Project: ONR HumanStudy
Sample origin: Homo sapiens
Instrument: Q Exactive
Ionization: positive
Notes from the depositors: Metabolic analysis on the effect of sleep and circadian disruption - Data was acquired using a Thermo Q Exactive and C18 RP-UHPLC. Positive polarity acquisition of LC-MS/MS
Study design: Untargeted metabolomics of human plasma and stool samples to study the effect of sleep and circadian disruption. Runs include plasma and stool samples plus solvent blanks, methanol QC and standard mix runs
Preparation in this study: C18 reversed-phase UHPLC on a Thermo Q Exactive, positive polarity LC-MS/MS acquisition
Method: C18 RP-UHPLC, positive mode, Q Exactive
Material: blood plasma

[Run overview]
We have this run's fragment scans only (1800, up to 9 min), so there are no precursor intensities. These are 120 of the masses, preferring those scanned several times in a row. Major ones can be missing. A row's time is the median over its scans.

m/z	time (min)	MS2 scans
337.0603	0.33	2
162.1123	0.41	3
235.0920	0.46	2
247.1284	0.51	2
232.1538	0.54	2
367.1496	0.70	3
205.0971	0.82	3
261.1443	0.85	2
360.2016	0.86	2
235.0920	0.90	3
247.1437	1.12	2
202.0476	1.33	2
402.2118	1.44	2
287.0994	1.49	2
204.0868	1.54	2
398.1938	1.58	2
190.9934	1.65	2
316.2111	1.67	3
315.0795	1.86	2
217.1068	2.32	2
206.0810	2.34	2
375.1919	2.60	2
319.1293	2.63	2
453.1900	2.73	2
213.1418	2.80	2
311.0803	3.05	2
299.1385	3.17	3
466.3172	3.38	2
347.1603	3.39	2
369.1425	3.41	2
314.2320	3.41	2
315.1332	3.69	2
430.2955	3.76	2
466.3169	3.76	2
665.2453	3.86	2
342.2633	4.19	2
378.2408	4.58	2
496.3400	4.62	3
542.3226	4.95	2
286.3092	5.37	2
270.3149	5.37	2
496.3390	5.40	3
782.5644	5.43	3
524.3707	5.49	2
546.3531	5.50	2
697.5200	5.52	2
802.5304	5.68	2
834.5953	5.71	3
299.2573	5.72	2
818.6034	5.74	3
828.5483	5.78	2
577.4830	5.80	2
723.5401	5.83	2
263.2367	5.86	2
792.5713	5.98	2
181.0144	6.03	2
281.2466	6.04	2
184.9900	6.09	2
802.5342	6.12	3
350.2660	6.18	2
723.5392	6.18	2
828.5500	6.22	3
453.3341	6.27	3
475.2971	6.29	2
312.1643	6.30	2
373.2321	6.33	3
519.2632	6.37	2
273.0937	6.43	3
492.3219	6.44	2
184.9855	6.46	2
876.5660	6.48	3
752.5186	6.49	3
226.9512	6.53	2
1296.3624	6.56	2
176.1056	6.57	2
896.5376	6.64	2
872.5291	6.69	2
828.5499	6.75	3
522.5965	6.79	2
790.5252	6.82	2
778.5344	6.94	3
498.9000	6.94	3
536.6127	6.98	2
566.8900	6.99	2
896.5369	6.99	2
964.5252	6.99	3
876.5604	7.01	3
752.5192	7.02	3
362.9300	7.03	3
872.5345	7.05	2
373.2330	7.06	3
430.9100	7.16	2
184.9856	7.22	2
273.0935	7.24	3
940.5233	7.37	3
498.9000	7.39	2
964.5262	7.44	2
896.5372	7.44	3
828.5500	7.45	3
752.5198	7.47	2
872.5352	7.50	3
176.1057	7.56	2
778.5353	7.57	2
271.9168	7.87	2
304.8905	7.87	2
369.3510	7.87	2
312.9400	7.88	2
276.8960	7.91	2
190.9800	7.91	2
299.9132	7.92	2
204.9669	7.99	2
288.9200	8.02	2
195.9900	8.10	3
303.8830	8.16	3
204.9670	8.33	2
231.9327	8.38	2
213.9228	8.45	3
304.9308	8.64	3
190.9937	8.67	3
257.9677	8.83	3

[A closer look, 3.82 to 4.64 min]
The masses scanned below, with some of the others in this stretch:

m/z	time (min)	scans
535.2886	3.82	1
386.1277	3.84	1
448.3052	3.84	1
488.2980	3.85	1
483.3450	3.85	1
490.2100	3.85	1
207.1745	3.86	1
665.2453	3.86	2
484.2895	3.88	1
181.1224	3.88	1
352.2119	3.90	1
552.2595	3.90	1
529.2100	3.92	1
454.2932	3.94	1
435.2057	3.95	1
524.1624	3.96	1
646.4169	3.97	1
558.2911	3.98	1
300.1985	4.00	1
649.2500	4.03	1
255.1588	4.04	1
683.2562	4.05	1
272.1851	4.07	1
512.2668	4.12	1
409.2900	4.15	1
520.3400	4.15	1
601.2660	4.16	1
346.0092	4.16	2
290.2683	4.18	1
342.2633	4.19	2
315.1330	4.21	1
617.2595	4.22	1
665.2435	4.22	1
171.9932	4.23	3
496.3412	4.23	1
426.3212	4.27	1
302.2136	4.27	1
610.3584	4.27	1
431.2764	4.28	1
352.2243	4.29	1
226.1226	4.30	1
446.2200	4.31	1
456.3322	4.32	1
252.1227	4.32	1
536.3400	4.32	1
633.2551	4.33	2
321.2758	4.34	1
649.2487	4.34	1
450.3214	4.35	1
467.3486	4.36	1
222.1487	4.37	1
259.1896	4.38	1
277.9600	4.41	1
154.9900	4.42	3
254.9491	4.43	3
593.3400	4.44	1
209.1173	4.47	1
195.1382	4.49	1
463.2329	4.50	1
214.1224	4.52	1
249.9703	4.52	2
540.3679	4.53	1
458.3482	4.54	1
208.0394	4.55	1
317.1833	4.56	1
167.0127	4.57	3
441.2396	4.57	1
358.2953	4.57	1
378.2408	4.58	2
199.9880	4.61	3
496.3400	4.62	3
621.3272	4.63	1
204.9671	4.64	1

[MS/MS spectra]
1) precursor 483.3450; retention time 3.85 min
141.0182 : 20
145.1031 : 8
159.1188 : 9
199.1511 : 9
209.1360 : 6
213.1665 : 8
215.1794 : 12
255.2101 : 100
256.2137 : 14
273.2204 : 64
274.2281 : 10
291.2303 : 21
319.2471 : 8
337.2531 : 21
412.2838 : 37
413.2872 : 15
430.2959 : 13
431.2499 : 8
Best ion formula, uncertain: C26H47N2O6+.
Peak assignments: 430.2959 C26H40NO4+ loss of 2 H2O + NH3; 412.2838 C26H38NO3+; 337.2531 C24H33O+; 319.2471 C17H35O5+; 291.2303 C19H31O2+; 273.2204 C19H29O+; 255.2101 C19H27+; 215.1794 C16H23+; 141.0182 C6H5O4+

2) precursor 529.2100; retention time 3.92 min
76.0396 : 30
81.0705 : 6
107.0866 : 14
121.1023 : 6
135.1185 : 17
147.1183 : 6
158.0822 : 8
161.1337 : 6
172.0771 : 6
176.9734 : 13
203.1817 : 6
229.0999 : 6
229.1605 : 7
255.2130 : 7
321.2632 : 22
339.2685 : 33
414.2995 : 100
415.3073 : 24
Low-mass fragments fit 107.0866 C8H11+, 81.0705 C6H9+, 76.0396 C2H6NO2+.

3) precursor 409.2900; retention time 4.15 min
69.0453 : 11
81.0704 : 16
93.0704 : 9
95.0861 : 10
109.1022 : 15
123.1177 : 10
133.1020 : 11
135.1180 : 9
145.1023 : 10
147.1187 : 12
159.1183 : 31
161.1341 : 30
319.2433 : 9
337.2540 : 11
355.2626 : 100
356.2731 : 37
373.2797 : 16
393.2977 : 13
Low-mass fragments fit 133.1020 C10H13+, 123.1177 C9H15+, 109.1022 C8H13+, 95.0861 C7H11+, 93.0704 C7H9+, 81.0704 C6H9+, 69.0453 C3H5N2+.

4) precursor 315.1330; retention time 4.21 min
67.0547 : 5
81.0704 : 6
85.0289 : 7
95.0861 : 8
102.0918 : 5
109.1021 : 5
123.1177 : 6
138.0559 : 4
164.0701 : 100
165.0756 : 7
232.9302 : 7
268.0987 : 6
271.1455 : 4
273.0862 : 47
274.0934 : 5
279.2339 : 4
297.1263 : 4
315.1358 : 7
Best ion formula, uncertain: C17H19N2O4+. This scan alone may not settle the call.
Peak assignments: 315.1358 precursor; 273.0862 C14H13N2O4+ loss of C3H6; 271.1455 C16H19N2O2+ loss of CO2; 164.0701 C9H10NO2+; 138.0559 C7H8NO2+; 123.1177 C9H15+; 109.1021 C8H13+; 102.0918 C5H12NO+; 95.0861 C7H11+; 85.0289 C4H5O2+; 81.0704 C6H9+; 67.0547 C5H7+

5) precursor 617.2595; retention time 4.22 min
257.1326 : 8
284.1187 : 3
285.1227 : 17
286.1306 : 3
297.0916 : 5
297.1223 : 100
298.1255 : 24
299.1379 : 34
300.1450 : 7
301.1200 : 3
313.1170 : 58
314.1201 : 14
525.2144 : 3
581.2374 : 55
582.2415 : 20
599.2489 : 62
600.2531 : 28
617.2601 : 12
Precursor loses H2O to 599.2489, 2 H2O to 581.2374.

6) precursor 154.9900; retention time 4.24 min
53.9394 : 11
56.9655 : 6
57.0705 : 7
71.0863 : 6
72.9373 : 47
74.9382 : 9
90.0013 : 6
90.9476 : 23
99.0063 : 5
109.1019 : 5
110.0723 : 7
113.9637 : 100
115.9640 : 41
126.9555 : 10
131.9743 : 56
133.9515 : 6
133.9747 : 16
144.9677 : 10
Reads as inorganic or metal-containing ion.

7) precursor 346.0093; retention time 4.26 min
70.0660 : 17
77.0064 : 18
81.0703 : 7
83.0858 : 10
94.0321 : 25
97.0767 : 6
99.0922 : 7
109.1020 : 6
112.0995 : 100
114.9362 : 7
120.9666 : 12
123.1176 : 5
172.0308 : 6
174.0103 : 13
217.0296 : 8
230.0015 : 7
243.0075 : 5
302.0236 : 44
Probably not a sample metabolite as such: iron adduct ion, FeC10H14N2O8+. This scan alone may not settle the call.

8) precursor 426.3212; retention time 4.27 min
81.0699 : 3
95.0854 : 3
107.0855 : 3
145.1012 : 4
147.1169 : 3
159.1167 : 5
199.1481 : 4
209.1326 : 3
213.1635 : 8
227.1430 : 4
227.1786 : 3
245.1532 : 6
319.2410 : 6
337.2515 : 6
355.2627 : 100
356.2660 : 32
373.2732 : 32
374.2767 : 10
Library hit: cholic acid; C24H40O5; [M+NH4]+; CC(CCC(=O)O)C1CCC2C3C(O)CC4CC(O)CCC4(C)C3CC(O)C12C.
Peak assignments: 373.2732 C24H37O3+ loss of 2 H2O + NH3; 355.2627 C24H35O2+; 337.2515 C24H33O+; 227.1786 C17H23+; 227.1430 C16H19O+; 213.1635 C16H21+; 209.1326 C16H17+; 199.1481 C15H19+; 159.1167 C12H15+; 147.1169 C11H15+; 145.1012 C11H13+; 107.0855 C8H11+; 95.0854 C7H11+; 81.0699 C6H9+

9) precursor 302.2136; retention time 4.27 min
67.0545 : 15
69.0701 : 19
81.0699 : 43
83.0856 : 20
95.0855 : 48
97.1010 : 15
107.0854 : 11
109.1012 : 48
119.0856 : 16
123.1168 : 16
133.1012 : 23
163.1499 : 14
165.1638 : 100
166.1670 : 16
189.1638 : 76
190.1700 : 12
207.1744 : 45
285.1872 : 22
Best ion formula, uncertain: C16H32NO2S+.
Peak assignments: 285.1872 C16H29O2S+ loss of NH3; 207.1744 C14H23O+; 189.1638 C14H21+; 165.1638 C12H21+; 133.1012 C10H13+; 123.1168 C9H15+; 119.0856 C9H11+; 109.1012 C8H13+; 107.0854 C8H11+; 97.1010 C7H13+; 95.0855 C7H11+; 83.0856 C6H11+; 81.0699 C6H9+; 69.0701 C5H9+; 67.0545 C5H7+

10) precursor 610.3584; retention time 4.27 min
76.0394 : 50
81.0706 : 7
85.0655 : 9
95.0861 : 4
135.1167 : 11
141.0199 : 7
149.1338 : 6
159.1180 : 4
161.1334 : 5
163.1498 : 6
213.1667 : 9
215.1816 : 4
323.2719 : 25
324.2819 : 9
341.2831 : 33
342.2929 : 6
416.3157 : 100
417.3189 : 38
Tentatively CC(CCC(=O)NCC(=O)O)C1CCC2C3CCC4CC(OC5OC(C(=O)O)C(O)C(O)C5O)CCC4(C)C3CCC12C or a related isomer (C32H51NO10, [M+H]+). Likely class: Steroids and steroid derivatives.
Peak assignments: 416.3157 C26H42NO3+; 341.2831 C24H37O+; 323.2719 C24H35+; 161.1334 C12H17+; 135.1167 C10H15+; 85.0655 C5H9O+; 81.0706 C6H9+; 76.0394 C2H6NO2+
Structure candidates for C32H51NO10 [M+H]+, most likely first: CC(CCC(=O)NCC(=O)O)C1CCC2C3CCC4CC(OC5OC(C(=O)O)C(O)C(O)C5O)CCC4(C)C3CCC12C 0.33; CC(CCC(=O)NCC(=O)O)C1CCC2C3CCC4CC(OC(=O)C(O)C(O)C(O)C(O)C=O)CCC4(C)C3CCC12C (in silico) 0.04; other 0.63

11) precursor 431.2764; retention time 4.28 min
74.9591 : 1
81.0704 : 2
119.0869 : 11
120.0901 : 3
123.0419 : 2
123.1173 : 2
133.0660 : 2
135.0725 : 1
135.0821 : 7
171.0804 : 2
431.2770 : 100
Appears at about the same time as scan 8, and the two masses fit one molecule, C24H40O5, as [M+NH4]+ there and [M+Na]+ here. The ion is then C24H40NaO5+.

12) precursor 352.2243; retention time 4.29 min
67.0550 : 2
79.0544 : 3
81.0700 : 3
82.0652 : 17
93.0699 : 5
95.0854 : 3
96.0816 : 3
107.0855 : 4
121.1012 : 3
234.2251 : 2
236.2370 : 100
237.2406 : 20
Ion formula C16H35NO5P+; adduct and structure open. Some main peaks are unassigned, so the spectrum may be mixed.

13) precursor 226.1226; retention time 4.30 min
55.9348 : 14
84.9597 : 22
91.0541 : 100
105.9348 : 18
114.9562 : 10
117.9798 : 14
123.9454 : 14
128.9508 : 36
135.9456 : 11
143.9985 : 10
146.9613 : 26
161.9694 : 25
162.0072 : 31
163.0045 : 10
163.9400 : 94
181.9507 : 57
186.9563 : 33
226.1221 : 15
Best ion formula, uncertain: C15H16NO+. Some main peaks are unassigned, so the spectrum may be mixed.

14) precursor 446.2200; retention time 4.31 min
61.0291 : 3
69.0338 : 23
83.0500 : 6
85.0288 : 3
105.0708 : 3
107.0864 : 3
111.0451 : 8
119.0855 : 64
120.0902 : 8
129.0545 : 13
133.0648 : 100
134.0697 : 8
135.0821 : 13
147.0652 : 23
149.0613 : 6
Low-mass fragments fit 119.0855 C9H11+, 111.0451 C6H7O2+, 83.0500 C5H7O+.

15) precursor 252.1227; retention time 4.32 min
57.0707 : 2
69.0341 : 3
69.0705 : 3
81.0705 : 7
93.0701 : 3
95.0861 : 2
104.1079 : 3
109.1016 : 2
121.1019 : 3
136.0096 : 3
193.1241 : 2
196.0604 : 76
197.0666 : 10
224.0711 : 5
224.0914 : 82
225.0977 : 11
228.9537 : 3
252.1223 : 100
[M+H]+ of C13H17NO4, probably CCOC(=O)c1cc(C(=O)OCC)c(C)nc1C. Likely class: Pyridines and derivatives.
Peak assignments: 252.1223 precursor; 224.0914 C11H14NO4+ loss of C2H4; 196.0604 C9H10NO4+ loss of C4H8; 81.0705 C6H9+
Structure candidates for C13H17NO4 [M+H]+, most likely first: CCOC(=O)c1cc(C(=O)OCC)c(C)nc1C 0.71; diethyl 2-ethylpyridine-3,5-dicarboxylate, CCOC(=O)c1cnc(CC)c(C(=O)OCC)c1 0.08; other 0.21

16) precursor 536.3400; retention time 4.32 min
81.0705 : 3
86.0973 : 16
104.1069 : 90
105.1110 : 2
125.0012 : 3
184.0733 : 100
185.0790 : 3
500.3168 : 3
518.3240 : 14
Low-mass fragments fit 104.1069 C5H14NO+, 86.0973 C5H12N+. Commonly read as 104.1069 (choline), though other structures fit.

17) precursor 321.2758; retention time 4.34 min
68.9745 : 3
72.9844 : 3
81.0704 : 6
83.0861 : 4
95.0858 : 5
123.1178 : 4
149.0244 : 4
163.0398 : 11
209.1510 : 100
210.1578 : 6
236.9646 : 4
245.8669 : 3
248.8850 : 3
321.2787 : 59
Low-mass fragments fit 95.0858 C7H11+, 81.0704 C6H9+.

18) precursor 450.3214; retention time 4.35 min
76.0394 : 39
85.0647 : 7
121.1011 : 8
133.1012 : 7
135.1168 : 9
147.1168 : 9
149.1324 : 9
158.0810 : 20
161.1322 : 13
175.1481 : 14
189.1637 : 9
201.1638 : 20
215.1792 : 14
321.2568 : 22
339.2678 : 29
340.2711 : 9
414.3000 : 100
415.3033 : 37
Putatively Glycoursodeoxycholic acid (C26H43NO5, [M+H]+): CC(CCC(=O)NCC(=O)O)C1CCC2C3C(O)CC4CC(O)CCC4(C)C3CCC12C. (Steroids and steroid derivatives).
Peak assignments: 414.3000 C26H40NO3+ loss of 2 H2O; 339.2678 C24H35O+; 321.2568 C24H33+; 215.1792 C16H23+; 201.1638 C15H21+; 189.1637 C14H21+; 175.1481 C13H19+; 161.1322 C12H17+; 158.0810 C7H12NO3+ (*C(C)CCC(=O)NCC(=O)O); 149.1324 C11H17+; 147.1168 C11H15+; 135.1168 C10H15+; 133.1012 C10H13+; 121.1011 C9H13+; 85.0647 C5H9O+; 76.0394 C2H6NO2+

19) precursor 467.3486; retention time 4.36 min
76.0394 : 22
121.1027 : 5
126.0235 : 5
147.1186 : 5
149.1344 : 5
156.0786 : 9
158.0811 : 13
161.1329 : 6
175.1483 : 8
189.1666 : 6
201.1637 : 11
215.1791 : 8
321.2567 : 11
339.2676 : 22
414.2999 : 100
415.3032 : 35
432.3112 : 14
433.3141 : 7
Comes out with scan 18, and the two masses fit one molecule, C26H43NO5, as [M+H]+ there and [M+NH4]+ here. [M+NH4]+ of C26H43NO5; probably Glycoursodeoxycholic acid, CC(CCC(=O)NCC(=O)O)C1CCC2C3C(O)CC4CC(O)CCC4(C)C3CCC12C or a near isomer. Likely class: Steroids and steroid derivatives.
Peak assignments: 432.3112 C26H42NO4+ loss of H2O + NH3; 414.2999 C26H40NO3+ loss of 2 H2O + NH3; 339.2676 C24H35O+; 321.2567 C24H33+; 215.1791 C16H23+; 201.1637 C15H21+; 175.1483 C13H19+; 161.1329 C12H17+; 158.0811 C7H12NO3+; 76.0394 C2H6NO2+

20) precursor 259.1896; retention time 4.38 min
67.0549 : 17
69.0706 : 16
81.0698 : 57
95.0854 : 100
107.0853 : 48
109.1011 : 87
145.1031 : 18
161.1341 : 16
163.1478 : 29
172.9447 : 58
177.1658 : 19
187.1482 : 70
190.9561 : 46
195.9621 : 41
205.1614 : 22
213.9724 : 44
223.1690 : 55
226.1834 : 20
Likely formula C14H26O4 ([M+H]+, ion C14H27O4+).
Peak assignments: 223.1690 C14H23O2+ loss of 2 H2O; 187.1482 C14H19+; 163.1478 C12H19+; 109.1011 C8H13+; 107.0853 C8H11+; 95.0854 C7H11+; 81.0698 C6H9+; 69.0706 C5H9+; 67.0549 C5H7+

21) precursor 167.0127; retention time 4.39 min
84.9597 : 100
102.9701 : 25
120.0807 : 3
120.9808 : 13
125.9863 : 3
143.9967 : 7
Reads as inorganic or metal-containing ion.

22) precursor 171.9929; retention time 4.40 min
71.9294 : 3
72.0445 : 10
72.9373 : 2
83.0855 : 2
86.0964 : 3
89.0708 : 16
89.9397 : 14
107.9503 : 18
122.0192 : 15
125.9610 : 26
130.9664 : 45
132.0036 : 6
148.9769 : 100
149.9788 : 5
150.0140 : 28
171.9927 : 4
Reads as inorganic or metal-containing ion.

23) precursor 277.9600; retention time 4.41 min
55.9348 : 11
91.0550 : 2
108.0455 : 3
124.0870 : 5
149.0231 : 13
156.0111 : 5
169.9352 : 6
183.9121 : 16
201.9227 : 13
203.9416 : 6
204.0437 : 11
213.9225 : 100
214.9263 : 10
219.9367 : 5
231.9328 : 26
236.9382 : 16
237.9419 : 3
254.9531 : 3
Reads as inorganic or metal-containing ion.

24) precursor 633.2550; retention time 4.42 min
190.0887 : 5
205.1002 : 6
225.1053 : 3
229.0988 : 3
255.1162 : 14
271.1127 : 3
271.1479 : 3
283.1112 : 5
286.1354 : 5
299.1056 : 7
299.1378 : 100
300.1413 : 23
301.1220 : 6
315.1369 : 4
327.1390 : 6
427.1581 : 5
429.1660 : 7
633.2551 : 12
Best ion formula, uncertain: C33H37N4O9+.
Peak assignments: 633.2551 precursor; 429.1660 C22H25N2O7+; 299.1378 C17H19N2O3+; 299.1056 C21H15O2+; 283.1112 C21H15O+; 255.1162 C20H15+; 205.1002 C16H13+

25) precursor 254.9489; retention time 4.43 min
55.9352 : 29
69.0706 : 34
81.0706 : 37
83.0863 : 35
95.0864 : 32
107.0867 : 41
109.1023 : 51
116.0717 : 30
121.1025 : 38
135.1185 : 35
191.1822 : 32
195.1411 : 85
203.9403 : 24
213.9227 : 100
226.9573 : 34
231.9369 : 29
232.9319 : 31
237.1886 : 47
Reads as inorganic or metal-containing ion. This scan alone may not settle the call.

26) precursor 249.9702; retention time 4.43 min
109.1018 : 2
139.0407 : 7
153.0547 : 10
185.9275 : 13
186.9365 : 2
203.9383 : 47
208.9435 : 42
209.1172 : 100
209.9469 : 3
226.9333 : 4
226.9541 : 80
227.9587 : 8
Reads as inorganic or metal-containing ion.

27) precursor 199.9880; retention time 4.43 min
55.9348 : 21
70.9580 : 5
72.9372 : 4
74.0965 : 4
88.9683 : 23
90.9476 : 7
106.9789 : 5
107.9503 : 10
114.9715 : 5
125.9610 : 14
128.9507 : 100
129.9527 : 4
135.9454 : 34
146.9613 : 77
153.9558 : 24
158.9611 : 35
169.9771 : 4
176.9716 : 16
Reads as inorganic or metal-containing ion.

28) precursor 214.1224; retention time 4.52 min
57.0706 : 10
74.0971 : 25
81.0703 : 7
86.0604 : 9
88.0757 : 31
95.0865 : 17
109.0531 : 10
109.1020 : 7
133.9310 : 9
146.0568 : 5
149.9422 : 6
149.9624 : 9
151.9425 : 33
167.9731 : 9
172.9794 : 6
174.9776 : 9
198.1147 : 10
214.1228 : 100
Best ion formula, uncertain: C14H16NO+.

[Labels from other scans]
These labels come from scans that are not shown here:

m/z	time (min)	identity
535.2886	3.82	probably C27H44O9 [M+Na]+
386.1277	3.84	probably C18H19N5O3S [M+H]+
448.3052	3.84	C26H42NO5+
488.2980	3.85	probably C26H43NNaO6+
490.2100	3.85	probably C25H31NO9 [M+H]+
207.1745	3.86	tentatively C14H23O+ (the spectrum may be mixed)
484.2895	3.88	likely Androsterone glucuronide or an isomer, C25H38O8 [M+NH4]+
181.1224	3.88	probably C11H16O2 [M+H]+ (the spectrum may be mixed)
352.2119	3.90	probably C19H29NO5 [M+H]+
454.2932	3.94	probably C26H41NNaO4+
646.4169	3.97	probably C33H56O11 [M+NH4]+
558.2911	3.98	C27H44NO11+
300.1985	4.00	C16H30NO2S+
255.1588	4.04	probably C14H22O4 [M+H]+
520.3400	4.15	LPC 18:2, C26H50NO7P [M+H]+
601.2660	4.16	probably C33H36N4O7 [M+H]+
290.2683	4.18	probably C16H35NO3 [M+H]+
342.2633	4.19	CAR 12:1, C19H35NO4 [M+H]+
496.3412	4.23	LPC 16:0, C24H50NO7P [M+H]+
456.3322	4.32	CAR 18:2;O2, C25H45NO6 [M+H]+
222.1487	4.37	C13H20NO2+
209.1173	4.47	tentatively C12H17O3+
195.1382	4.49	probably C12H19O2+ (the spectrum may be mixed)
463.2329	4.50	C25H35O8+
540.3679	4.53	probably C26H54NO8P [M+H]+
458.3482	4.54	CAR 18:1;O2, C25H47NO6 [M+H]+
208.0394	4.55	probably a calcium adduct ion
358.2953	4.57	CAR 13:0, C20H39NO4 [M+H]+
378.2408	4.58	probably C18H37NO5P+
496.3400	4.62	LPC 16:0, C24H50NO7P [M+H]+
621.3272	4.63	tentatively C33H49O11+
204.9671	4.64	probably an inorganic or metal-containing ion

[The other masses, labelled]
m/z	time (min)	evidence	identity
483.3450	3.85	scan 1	tentatively C26H47N2O6+
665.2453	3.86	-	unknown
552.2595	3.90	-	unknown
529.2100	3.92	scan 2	unknown
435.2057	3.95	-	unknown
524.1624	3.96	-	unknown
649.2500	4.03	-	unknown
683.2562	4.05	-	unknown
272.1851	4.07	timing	probably [M+NH4]+ of the molecule that gives 255.1588 (C14H22O4)
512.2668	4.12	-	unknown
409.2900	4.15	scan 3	unknown
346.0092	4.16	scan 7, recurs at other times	probably an iron adduct ion (perhaps background, or a peak's tail)
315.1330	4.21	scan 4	tentatively C17H19N2O4+
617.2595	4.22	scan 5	unknown
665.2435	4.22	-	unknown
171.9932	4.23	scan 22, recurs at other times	probably an inorganic or metal-containing ion (perhaps background, or a peak's tail)
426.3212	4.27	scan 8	putatively cholic acid, C24H40O5 [M+NH4]+
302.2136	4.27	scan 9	tentatively C16H32NO2S+
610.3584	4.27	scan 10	tentatively CC(CCC(=O)NCC(=O)O)C1CCC2C3CCC4CC(OC5OC(C(=O)O)C(O)C(O)C5O)CCC4(C)C3CCC12C or an isomer, C32H51NO10 [M+H]+
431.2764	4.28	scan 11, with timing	probably [M+Na]+ of the molecule that gives 426.3212 (putatively cholic acid)
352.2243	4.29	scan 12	probably C16H35NO5P+ (the spectrum may be mixed)
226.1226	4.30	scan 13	tentatively C15H16NO+ (the spectrum may be mixed)
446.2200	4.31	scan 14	unknown
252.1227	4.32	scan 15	likely CCOC(=O)c1cc(C(=O)OCC)c(C)nc1C, C13H17NO4 [M+H]+
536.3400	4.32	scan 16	unknown
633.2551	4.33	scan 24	tentatively C33H37N4O9+
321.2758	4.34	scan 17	unknown
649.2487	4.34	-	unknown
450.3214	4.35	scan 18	putatively Glycoursodeoxycholic acid, C26H43NO5 [M+H]+
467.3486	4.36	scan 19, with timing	probably [M+NH4]+ of the molecule that gives 450.3214 (putatively Glycoursodeoxycholic acid)
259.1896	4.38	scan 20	probably C14H26O4 [M+H]+
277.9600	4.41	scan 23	probably an inorganic or metal-containing ion
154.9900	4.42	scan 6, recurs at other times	probably an inorganic or metal-containing ion (perhaps background, or a peak's tail)
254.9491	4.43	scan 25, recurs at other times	probably an inorganic or metal-containing ion (perhaps background, or a peak's tail)
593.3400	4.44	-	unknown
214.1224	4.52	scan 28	tentatively C14H16NO+
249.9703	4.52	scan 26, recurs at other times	probably an inorganic or metal-containing ion (perhaps background, or a peak's tail)
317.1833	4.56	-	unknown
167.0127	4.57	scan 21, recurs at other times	probably an inorganic or metal-containing ion (perhaps background, or a peak's tail)
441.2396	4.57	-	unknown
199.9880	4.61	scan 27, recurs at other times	probably an inorganic or metal-containing ion (perhaps background, or a peak's tail)

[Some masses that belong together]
- At 4.04 min, 2 masses probably come from one molecule, C14H22O4: 255.1588 [M+H]+ and 272.1851 [M+NH4]+.
- At 4.27 min, 2 masses probably come from one molecule, putatively cholic acid (C24H40O5): 426.3212 [M+NH4]+ and 431.2764 [M+Na]+.
- At 4.35 min, 2 masses probably come from one molecule, putatively Glycoursodeoxycholic acid (C26H43NO5): 450.3214 [M+H]+ and 467.3486 [M+NH4]+.